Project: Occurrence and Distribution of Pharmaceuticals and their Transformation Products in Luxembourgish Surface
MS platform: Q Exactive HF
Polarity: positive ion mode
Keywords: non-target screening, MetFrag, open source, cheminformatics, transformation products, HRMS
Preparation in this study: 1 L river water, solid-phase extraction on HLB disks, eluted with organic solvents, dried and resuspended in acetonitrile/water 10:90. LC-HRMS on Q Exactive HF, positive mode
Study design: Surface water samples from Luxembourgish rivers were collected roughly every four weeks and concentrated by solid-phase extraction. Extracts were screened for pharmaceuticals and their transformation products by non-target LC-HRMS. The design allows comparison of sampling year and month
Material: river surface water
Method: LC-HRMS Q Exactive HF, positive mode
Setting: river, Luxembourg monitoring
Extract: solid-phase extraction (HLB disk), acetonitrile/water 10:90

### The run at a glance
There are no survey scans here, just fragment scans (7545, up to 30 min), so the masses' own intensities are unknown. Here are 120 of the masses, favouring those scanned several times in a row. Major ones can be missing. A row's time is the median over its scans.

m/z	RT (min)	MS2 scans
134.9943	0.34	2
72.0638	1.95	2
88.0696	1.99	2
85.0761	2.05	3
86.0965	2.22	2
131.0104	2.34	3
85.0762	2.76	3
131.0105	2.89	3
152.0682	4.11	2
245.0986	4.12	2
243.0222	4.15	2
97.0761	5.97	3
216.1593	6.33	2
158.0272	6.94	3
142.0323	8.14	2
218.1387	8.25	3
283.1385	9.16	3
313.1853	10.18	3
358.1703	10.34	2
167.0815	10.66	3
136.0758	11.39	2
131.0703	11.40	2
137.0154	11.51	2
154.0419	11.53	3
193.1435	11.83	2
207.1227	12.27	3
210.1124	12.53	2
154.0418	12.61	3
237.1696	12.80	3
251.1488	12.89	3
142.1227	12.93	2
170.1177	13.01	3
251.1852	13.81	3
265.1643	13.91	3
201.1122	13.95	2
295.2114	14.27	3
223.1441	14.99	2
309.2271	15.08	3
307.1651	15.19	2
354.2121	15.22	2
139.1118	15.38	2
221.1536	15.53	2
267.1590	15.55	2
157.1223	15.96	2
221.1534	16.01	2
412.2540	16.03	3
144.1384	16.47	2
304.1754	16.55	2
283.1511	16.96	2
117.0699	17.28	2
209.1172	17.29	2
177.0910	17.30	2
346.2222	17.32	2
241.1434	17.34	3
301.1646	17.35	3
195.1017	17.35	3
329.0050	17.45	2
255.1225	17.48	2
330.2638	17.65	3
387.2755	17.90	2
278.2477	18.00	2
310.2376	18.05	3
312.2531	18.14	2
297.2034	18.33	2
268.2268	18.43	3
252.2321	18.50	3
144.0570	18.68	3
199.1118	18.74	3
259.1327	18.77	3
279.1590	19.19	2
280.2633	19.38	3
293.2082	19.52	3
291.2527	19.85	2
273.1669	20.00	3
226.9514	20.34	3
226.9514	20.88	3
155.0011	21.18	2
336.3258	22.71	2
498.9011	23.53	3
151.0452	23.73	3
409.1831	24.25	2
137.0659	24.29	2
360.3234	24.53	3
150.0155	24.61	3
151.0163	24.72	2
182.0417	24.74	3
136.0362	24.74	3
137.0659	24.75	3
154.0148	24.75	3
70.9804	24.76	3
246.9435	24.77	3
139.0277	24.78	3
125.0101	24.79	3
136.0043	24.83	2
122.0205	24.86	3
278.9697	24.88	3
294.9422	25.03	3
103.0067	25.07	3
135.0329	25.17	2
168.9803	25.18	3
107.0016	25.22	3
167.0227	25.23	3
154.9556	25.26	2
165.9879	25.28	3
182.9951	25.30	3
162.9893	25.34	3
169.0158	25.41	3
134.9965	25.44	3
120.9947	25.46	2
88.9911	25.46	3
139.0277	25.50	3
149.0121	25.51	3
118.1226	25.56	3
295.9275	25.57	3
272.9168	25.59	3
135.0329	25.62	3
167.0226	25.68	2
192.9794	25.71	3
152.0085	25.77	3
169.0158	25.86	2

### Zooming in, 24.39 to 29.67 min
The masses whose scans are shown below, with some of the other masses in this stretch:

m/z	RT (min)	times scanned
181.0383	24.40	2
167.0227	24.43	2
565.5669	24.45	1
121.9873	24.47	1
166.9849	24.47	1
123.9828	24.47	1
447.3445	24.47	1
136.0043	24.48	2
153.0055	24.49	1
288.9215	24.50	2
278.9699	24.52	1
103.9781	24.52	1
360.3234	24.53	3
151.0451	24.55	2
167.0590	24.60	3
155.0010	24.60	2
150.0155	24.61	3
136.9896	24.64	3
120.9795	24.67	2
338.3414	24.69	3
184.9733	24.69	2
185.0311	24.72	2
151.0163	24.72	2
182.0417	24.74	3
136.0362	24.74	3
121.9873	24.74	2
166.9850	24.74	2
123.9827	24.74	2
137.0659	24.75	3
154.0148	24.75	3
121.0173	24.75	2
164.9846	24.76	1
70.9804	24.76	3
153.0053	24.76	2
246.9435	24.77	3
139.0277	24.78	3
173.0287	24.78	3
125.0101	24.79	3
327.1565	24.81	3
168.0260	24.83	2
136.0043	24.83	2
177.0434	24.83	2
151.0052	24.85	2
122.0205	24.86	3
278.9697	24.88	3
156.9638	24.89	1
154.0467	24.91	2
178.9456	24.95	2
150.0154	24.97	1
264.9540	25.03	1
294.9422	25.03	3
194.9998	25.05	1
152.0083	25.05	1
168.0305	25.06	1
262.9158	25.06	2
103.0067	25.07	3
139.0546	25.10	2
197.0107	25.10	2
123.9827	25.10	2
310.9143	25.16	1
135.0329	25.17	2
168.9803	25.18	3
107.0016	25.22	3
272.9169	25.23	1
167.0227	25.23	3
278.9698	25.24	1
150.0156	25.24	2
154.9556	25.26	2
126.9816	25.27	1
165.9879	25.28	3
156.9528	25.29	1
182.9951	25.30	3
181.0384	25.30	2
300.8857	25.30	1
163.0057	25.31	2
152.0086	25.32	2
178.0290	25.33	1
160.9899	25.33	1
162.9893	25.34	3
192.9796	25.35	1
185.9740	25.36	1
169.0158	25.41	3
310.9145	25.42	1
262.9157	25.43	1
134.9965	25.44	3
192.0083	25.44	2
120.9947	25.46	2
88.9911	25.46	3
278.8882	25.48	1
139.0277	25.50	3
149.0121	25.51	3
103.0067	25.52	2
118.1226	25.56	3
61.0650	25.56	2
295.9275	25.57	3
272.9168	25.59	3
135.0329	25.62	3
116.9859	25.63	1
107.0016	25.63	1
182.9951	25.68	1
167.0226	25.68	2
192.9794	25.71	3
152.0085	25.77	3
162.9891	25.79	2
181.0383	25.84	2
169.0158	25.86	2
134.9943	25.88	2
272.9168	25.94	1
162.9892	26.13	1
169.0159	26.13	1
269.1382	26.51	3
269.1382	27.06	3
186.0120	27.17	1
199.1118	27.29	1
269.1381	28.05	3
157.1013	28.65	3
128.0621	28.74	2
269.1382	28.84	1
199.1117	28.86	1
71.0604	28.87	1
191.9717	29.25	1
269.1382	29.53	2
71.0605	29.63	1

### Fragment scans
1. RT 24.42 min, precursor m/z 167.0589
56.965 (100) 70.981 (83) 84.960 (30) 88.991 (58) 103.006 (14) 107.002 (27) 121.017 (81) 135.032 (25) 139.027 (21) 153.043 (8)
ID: Precursor loses C2H4 to 139.027, CH4O to 135.032, C2H6O to 121.017. No confident formula. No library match.

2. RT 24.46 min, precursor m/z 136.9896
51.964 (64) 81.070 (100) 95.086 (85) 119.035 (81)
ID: Reads as inorganic or metal-containing ion. This scan alone may not settle the call.

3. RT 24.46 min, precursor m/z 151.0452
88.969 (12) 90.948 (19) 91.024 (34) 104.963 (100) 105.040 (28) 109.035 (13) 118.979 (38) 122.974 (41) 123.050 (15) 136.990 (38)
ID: Precursor loses CO to 123.050, C2H2O to 109.035, CH2O2 to 105.040, C2H4O2 to 91.024. No confident formula. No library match.

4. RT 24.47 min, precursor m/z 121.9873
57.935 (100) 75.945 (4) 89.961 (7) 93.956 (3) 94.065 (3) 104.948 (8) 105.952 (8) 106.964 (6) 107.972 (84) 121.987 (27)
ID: Reads as inorganic or metal-containing ion.

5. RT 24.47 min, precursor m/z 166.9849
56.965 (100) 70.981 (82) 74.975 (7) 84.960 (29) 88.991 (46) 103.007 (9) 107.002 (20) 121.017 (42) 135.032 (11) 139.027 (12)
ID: Reads as inorganic or metal-containing ion.

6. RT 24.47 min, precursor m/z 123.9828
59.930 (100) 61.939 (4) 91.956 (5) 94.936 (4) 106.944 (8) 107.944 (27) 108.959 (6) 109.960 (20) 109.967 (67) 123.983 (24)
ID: Reads as inorganic or metal-containing ion.

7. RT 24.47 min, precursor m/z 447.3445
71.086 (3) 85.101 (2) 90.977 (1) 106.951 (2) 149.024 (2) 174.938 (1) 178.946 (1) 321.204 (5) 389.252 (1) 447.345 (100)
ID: [M+Na]+ of C26H48O4; best candidate, uncertain: DINCH, CC(C)CCCCCCOC(=O)C1CCCCC1C(=O)OCCCCCCC(C)C.

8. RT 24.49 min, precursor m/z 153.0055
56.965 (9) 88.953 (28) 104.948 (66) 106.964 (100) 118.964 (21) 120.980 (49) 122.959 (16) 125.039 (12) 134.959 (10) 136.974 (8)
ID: Reads as inorganic or metal-containing ion.

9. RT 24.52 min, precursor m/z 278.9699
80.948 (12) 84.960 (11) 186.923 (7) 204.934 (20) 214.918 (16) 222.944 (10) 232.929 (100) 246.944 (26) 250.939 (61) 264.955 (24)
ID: Reads as inorganic or metal-containing ion.

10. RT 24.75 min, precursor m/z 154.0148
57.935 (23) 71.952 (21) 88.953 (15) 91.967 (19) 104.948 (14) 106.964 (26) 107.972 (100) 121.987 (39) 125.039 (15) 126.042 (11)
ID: Reads as inorganic or metal-containing ion.

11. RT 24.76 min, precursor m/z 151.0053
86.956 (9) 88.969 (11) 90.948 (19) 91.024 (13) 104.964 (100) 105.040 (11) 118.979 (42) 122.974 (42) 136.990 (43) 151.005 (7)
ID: Probably not a sample metabolite as such: iron adduct ion, FeC3H11O3+.

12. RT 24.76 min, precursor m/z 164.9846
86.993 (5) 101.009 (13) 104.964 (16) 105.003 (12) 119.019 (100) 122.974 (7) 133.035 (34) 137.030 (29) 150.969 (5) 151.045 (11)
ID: Reads as inorganic or metal-containing ion. This scan alone may not settle the call.

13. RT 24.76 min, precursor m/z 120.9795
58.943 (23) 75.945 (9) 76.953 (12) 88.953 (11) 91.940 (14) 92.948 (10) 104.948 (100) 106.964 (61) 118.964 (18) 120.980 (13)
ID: Reads as inorganic or metal-containing ion.

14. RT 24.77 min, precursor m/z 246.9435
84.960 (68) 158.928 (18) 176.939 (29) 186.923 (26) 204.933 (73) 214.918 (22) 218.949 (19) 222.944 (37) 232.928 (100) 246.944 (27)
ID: Reads as inorganic or metal-containing ion.

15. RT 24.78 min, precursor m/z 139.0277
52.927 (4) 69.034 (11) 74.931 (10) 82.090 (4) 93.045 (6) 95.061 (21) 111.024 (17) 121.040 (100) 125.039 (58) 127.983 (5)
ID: No confident formula. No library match.

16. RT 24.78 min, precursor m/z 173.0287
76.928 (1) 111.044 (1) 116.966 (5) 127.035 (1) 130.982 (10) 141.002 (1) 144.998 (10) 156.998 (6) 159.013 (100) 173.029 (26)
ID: Precursor loses C2H4 to 144.998, C3H6 to 130.982. No confident formula. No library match.

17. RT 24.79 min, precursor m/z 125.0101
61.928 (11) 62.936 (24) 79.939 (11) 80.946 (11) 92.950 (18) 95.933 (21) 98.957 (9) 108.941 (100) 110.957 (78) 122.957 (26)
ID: Reads as inorganic or metal-containing ion.

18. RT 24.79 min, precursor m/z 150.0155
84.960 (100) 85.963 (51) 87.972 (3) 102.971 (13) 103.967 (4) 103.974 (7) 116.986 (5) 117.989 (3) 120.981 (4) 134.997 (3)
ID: Reads as inorganic or metal-containing ion.

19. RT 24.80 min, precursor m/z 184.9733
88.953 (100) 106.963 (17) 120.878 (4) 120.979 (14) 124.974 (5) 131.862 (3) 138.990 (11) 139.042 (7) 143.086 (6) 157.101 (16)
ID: Reads as inorganic or metal-containing ion.

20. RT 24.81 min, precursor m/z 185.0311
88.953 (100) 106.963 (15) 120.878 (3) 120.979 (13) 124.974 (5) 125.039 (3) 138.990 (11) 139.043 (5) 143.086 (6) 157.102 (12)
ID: Reads as inorganic or metal-containing ion.

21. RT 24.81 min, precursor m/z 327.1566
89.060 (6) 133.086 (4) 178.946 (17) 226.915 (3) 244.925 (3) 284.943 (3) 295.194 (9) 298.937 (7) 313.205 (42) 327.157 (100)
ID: Small ions: 133.086 C6H13O3+, 89.060 C4H9O2+. No confident formula. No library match.

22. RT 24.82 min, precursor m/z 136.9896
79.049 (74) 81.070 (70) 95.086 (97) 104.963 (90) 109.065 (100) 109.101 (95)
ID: Probably not a sample metabolite as such: iron adduct ion, FeC2H9O3+. This scan alone may not settle the call.

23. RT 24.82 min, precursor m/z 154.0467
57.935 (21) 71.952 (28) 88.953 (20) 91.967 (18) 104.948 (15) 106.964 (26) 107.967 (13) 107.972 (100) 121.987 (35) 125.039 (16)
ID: Reads as inorganic or metal-containing ion.

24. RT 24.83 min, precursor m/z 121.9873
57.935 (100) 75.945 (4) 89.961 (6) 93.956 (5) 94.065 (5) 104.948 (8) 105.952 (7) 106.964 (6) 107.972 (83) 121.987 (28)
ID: Reads as inorganic or metal-containing ion.

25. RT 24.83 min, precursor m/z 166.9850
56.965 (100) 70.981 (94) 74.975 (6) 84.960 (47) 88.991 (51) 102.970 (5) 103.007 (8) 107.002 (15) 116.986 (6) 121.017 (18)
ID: Reads as inorganic or metal-containing ion.

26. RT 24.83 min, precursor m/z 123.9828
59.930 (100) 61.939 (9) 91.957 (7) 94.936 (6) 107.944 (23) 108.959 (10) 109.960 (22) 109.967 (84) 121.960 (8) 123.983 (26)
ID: Reads as inorganic or metal-containing ion.

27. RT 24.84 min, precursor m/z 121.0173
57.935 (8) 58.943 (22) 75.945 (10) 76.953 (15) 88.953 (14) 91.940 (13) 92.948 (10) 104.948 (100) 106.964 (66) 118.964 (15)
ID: Reads as inorganic or metal-containing ion.

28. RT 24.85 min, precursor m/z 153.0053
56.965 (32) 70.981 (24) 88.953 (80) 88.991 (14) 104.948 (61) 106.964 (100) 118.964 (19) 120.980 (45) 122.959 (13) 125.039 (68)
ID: Reads as inorganic or metal-containing ion.

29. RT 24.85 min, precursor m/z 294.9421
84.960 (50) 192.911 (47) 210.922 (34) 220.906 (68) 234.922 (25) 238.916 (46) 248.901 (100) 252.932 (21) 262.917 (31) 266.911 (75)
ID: Reads as salt cluster ion.

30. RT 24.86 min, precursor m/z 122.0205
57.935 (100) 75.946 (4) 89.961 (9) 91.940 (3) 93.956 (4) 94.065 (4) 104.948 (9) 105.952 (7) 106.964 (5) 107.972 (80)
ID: Reads as inorganic or metal-containing ion.

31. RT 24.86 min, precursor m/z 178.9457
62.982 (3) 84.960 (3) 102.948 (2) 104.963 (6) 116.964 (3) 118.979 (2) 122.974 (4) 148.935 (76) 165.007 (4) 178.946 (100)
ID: Reads as inorganic or metal-containing ion.

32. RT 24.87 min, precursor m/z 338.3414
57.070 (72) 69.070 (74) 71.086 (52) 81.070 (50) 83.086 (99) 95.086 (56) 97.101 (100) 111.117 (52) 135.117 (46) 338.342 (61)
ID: Likely formula C22H43NO ([M+H]+, ion C22H44NO+). Class: Fatty Acyls.
Peaks: 338.342 C22H44NO+ precursor; 135.117 C10H15+; 111.117 C8H15+; 97.101 C7H13+; 95.086 C7H11+; 83.086 C6H11+; 81.070 C6H9+; 71.086 C5H11+; 69.070 C5H9+; 57.070 C4H9+

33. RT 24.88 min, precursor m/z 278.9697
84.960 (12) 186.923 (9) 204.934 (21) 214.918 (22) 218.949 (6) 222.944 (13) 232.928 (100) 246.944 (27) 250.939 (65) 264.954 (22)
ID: Reads as inorganic or metal-containing ion.

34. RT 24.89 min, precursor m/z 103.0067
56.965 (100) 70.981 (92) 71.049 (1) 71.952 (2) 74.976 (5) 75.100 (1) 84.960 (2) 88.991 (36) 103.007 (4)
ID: Probably not a sample metabolite as such: calcium adduct ion, CaC2H7O2+.

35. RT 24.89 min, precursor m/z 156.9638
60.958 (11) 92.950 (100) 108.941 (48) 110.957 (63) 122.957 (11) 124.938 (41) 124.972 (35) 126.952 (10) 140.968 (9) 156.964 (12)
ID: Reads as inorganic or metal-containing ion.

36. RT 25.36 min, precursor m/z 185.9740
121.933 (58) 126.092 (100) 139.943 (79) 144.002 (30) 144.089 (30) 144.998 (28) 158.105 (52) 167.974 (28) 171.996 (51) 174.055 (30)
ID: No confident formula. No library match.

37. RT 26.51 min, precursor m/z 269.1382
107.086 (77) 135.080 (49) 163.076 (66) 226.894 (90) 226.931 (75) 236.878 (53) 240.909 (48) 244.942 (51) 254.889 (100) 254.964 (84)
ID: Ion formula probably C14H21O5+. The call may need more than this one scan.

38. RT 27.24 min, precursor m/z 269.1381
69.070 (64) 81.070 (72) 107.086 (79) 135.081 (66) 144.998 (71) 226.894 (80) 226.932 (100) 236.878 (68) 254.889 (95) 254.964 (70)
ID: Precursor loses C6H10O5 to 107.086. Small ions: 135.081 C9H11O+, 107.086 C8H11+, 81.070 C6H9+, 69.070 C5H9+. No confident formula. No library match.

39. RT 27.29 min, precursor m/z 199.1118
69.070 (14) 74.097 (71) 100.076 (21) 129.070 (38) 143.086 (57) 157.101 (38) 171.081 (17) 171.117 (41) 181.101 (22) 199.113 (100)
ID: The ion is C14H15O+.
Peaks: 199.113 C14H15O+ precursor; 181.101 C14H13+ (H2O lost); 171.117 C13H15+ (CO lost); 171.081 C12H11O+ (C2H4 lost); 157.101 C12H13+ (C2H2O lost); 143.086 C11H11+ (C3H4O lost); 129.070 C10H9+ (C4H6O lost); 69.070 C5H9+ (C9H6O lost)

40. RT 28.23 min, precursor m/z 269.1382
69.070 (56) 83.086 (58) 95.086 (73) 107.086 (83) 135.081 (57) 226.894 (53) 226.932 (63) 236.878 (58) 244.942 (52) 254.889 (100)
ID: Precursor loses C6H10O5 to 107.086. Small ions: 107.086 C8H11+, 95.086 C7H11+, 83.086 C6H11+, 69.070 C5H9+. No confident formula. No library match.

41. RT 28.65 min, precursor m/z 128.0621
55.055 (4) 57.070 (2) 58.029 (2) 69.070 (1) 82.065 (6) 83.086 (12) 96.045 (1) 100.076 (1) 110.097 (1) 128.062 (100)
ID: No confident formula. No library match.

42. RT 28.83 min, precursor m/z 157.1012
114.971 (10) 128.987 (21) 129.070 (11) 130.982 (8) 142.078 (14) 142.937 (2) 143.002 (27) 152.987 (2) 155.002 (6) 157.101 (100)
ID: The ion is C12H13+. May be an in-source fragment.

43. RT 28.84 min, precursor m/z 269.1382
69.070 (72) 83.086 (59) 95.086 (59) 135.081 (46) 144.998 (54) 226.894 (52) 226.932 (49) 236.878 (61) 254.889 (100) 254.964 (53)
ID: Small ions: 95.086 C7H11+, 83.086 C6H11+, 69.070 C5H9+. No confident formula. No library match.

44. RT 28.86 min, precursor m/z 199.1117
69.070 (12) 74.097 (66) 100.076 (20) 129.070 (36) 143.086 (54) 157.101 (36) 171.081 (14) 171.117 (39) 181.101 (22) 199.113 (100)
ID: The ion is C14H15O+.
Peaks: 199.113 C14H15O+ precursor; 181.101 C14H13+ (H2O lost); 171.117 C13H15+ (CO lost); 171.081 C12H11O+ (C2H4 lost); 157.101 C12H13+ (C2H2O lost); 143.086 C11H11+ (C3H4O lost); 129.070 C10H9+ (C4H6O lost); 69.070 C5H9+ (C9H6O lost)

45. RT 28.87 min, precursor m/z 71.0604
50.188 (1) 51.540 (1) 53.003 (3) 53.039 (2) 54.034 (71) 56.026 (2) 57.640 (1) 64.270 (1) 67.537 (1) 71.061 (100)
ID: Tentatively Aminopropionitrile, N#CCCN or a related isomer (C3H6N2, [M+H]+). Class: Organonitrogen compounds.
Candidates for C3H6N2 [M+H]+, with the chance of each: Aminopropionitrile, N#CCCN, p=0.47; other, p=0.53
Peaks: 71.061 C3H7N2+ precursor; 54.034 C3H4N+ (NH3 lost)

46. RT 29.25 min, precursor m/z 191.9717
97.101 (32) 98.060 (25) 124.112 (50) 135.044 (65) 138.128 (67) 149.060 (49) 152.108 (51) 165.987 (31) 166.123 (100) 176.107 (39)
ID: No confident formula. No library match.

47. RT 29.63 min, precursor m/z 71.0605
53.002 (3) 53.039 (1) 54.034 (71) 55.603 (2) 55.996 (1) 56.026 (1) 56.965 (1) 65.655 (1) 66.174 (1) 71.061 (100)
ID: Tentatively Aminopropionitrile, N#CCCN or a related isomer (C3H6N2, [M+H]+). Class: Organonitrogen compounds.
Candidates for C3H6N2 [M+H]+, with the chance of each: Aminopropionitrile, N#CCCN, p=0.47; other, p=0.53
Peaks: 71.061 C3H7N2+ precursor; 54.034 C3H4N+ (NH3 lost)

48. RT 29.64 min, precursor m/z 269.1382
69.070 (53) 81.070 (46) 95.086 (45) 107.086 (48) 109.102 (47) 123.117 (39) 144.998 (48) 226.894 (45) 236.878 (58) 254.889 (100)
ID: Ion formula probably C14H21O5+. The call may need more than this one scan.
Peaks: 123.117 C9H15+ (C5H6O5 lost); 109.102 C8H13+ (C6H8O5 lost); 107.086 C8H11+ (C6H10O5 lost); 95.086 C7H11+ (C7H10O5 lost); 81.070 C6H9+ (C8H12O5 lost); 69.070 C5H9+

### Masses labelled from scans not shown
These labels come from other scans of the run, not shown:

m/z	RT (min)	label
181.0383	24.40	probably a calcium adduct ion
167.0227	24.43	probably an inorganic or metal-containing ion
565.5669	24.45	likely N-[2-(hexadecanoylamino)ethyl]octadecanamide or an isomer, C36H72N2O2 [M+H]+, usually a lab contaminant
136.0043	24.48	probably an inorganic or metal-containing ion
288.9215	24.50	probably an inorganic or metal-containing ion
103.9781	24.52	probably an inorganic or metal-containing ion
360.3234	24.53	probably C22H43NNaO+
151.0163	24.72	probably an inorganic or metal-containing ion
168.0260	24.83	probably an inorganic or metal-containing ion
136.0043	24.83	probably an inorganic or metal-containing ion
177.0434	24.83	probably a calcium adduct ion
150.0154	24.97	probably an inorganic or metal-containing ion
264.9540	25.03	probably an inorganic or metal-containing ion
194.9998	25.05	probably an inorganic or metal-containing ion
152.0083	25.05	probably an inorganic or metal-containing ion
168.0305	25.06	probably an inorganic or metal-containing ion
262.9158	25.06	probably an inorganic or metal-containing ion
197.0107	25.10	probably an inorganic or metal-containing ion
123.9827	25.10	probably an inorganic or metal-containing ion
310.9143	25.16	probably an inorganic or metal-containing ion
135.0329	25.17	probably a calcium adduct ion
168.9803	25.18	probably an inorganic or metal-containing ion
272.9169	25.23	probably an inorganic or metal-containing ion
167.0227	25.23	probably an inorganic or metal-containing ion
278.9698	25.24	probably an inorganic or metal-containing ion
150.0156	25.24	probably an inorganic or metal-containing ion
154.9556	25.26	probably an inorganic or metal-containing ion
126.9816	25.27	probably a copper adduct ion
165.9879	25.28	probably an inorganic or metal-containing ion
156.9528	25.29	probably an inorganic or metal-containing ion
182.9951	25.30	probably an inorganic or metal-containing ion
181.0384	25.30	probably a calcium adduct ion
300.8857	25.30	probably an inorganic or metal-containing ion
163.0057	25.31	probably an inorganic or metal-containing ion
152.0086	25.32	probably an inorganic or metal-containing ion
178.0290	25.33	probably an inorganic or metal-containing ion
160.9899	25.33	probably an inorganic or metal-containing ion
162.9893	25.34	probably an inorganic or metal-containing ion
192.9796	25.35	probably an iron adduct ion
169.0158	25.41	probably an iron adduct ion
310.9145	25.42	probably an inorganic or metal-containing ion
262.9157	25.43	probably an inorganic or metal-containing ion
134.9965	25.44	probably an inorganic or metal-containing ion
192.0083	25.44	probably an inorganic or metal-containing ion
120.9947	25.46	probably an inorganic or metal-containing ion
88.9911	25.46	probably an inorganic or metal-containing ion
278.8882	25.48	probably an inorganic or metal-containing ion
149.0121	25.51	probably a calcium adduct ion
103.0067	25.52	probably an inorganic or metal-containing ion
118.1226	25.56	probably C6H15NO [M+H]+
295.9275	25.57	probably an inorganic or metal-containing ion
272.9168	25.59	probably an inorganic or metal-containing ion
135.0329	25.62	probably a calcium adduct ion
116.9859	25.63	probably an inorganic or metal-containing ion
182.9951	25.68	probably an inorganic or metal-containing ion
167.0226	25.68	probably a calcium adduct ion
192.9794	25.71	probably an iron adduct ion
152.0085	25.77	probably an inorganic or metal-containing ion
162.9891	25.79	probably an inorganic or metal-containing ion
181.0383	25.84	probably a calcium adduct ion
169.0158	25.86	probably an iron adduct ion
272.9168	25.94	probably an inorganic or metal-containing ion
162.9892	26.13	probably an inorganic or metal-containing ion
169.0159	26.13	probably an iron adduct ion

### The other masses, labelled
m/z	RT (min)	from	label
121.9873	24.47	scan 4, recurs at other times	probably an inorganic or metal-containing ion (perhaps background, or a peak's tail)
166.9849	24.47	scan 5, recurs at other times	probably an inorganic or metal-containing ion (perhaps background, or a peak's tail)
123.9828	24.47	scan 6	probably an inorganic or metal-containing ion
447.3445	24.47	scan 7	tentatively DINCH, C26H48O4 [M+Na]+, usually a lab contaminant
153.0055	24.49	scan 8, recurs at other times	probably an inorganic or metal-containing ion (perhaps background, or a peak's tail)
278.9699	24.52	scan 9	probably an inorganic or metal-containing ion
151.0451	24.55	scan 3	unlabelled
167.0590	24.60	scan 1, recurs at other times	unlabelled (perhaps background, or a peak's tail)
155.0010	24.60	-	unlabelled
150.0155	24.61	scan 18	probably an inorganic or metal-containing ion
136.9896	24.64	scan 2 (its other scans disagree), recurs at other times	probably an inorganic or metal-containing ion (perhaps background, or a peak's tail)
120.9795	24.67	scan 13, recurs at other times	probably an inorganic or metal-containing ion (perhaps background, or a peak's tail)
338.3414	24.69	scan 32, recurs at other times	probably C22H43NO [M+H]+ (perhaps background, or a peak's tail)
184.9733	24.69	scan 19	probably an inorganic or metal-containing ion
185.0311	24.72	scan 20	probably an inorganic or metal-containing ion
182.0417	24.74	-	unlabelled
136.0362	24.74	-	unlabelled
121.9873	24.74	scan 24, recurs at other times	probably an inorganic or metal-containing ion (perhaps background, or a peak's tail)
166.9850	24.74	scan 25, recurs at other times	probably an inorganic or metal-containing ion (perhaps background, or a peak's tail)
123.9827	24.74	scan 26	probably an inorganic or metal-containing ion
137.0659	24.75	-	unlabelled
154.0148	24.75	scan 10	probably an inorganic or metal-containing ion
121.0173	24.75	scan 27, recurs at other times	probably an inorganic or metal-containing ion (perhaps background, or a peak's tail)
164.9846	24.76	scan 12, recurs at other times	probably an inorganic or metal-containing ion (perhaps background, or a peak's tail)
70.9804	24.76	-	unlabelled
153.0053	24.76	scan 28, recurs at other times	probably an inorganic or metal-containing ion (perhaps background, or a peak's tail)
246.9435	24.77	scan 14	probably an inorganic or metal-containing ion
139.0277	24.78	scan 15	unlabelled
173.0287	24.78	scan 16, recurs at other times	unlabelled (perhaps background, or a peak's tail)
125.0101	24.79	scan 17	probably an inorganic or metal-containing ion
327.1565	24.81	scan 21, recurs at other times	unlabelled (perhaps background, or a peak's tail)
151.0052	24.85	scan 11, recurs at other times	probably an iron adduct ion (perhaps background, or a peak's tail)
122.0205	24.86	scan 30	probably an inorganic or metal-containing ion
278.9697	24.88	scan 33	probably an inorganic or metal-containing ion
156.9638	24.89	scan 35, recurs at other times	probably an inorganic or metal-containing ion (perhaps background, or a peak's tail)
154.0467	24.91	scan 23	probably an inorganic or metal-containing ion
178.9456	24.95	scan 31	probably an inorganic or metal-containing ion
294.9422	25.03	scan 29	probably a salt cluster ion
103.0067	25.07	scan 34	probably a calcium adduct ion
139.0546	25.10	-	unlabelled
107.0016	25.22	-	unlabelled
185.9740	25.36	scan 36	unlabelled
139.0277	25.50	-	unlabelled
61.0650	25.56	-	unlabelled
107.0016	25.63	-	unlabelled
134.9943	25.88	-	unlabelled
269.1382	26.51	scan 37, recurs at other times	tentatively C14H21O5+ (perhaps background, or a peak's tail)
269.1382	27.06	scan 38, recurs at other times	unlabelled (perhaps background, or a peak's tail)
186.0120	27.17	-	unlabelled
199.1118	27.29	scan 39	C14H15O+
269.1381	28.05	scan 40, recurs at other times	unlabelled (perhaps background, or a peak's tail)
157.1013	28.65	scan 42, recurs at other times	probably C12H13+ (perhaps background, or a peak's tail)
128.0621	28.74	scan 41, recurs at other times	unlabelled (perhaps background, or a peak's tail)
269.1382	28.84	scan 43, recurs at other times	unlabelled (perhaps background, or a peak's tail)
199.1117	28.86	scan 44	C14H15O+
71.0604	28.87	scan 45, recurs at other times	tentatively Aminopropionitrile or an isomer, C3H6N2 [M+H]+ (perhaps background, or a peak's tail)
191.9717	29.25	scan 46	unlabelled
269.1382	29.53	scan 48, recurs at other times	tentatively C14H21O5+ (perhaps background, or a peak's tail)
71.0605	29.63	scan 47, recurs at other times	tentatively Aminopropionitrile or an isomer, C3H6N2 [M+H]+ (perhaps background, or a peak's tail)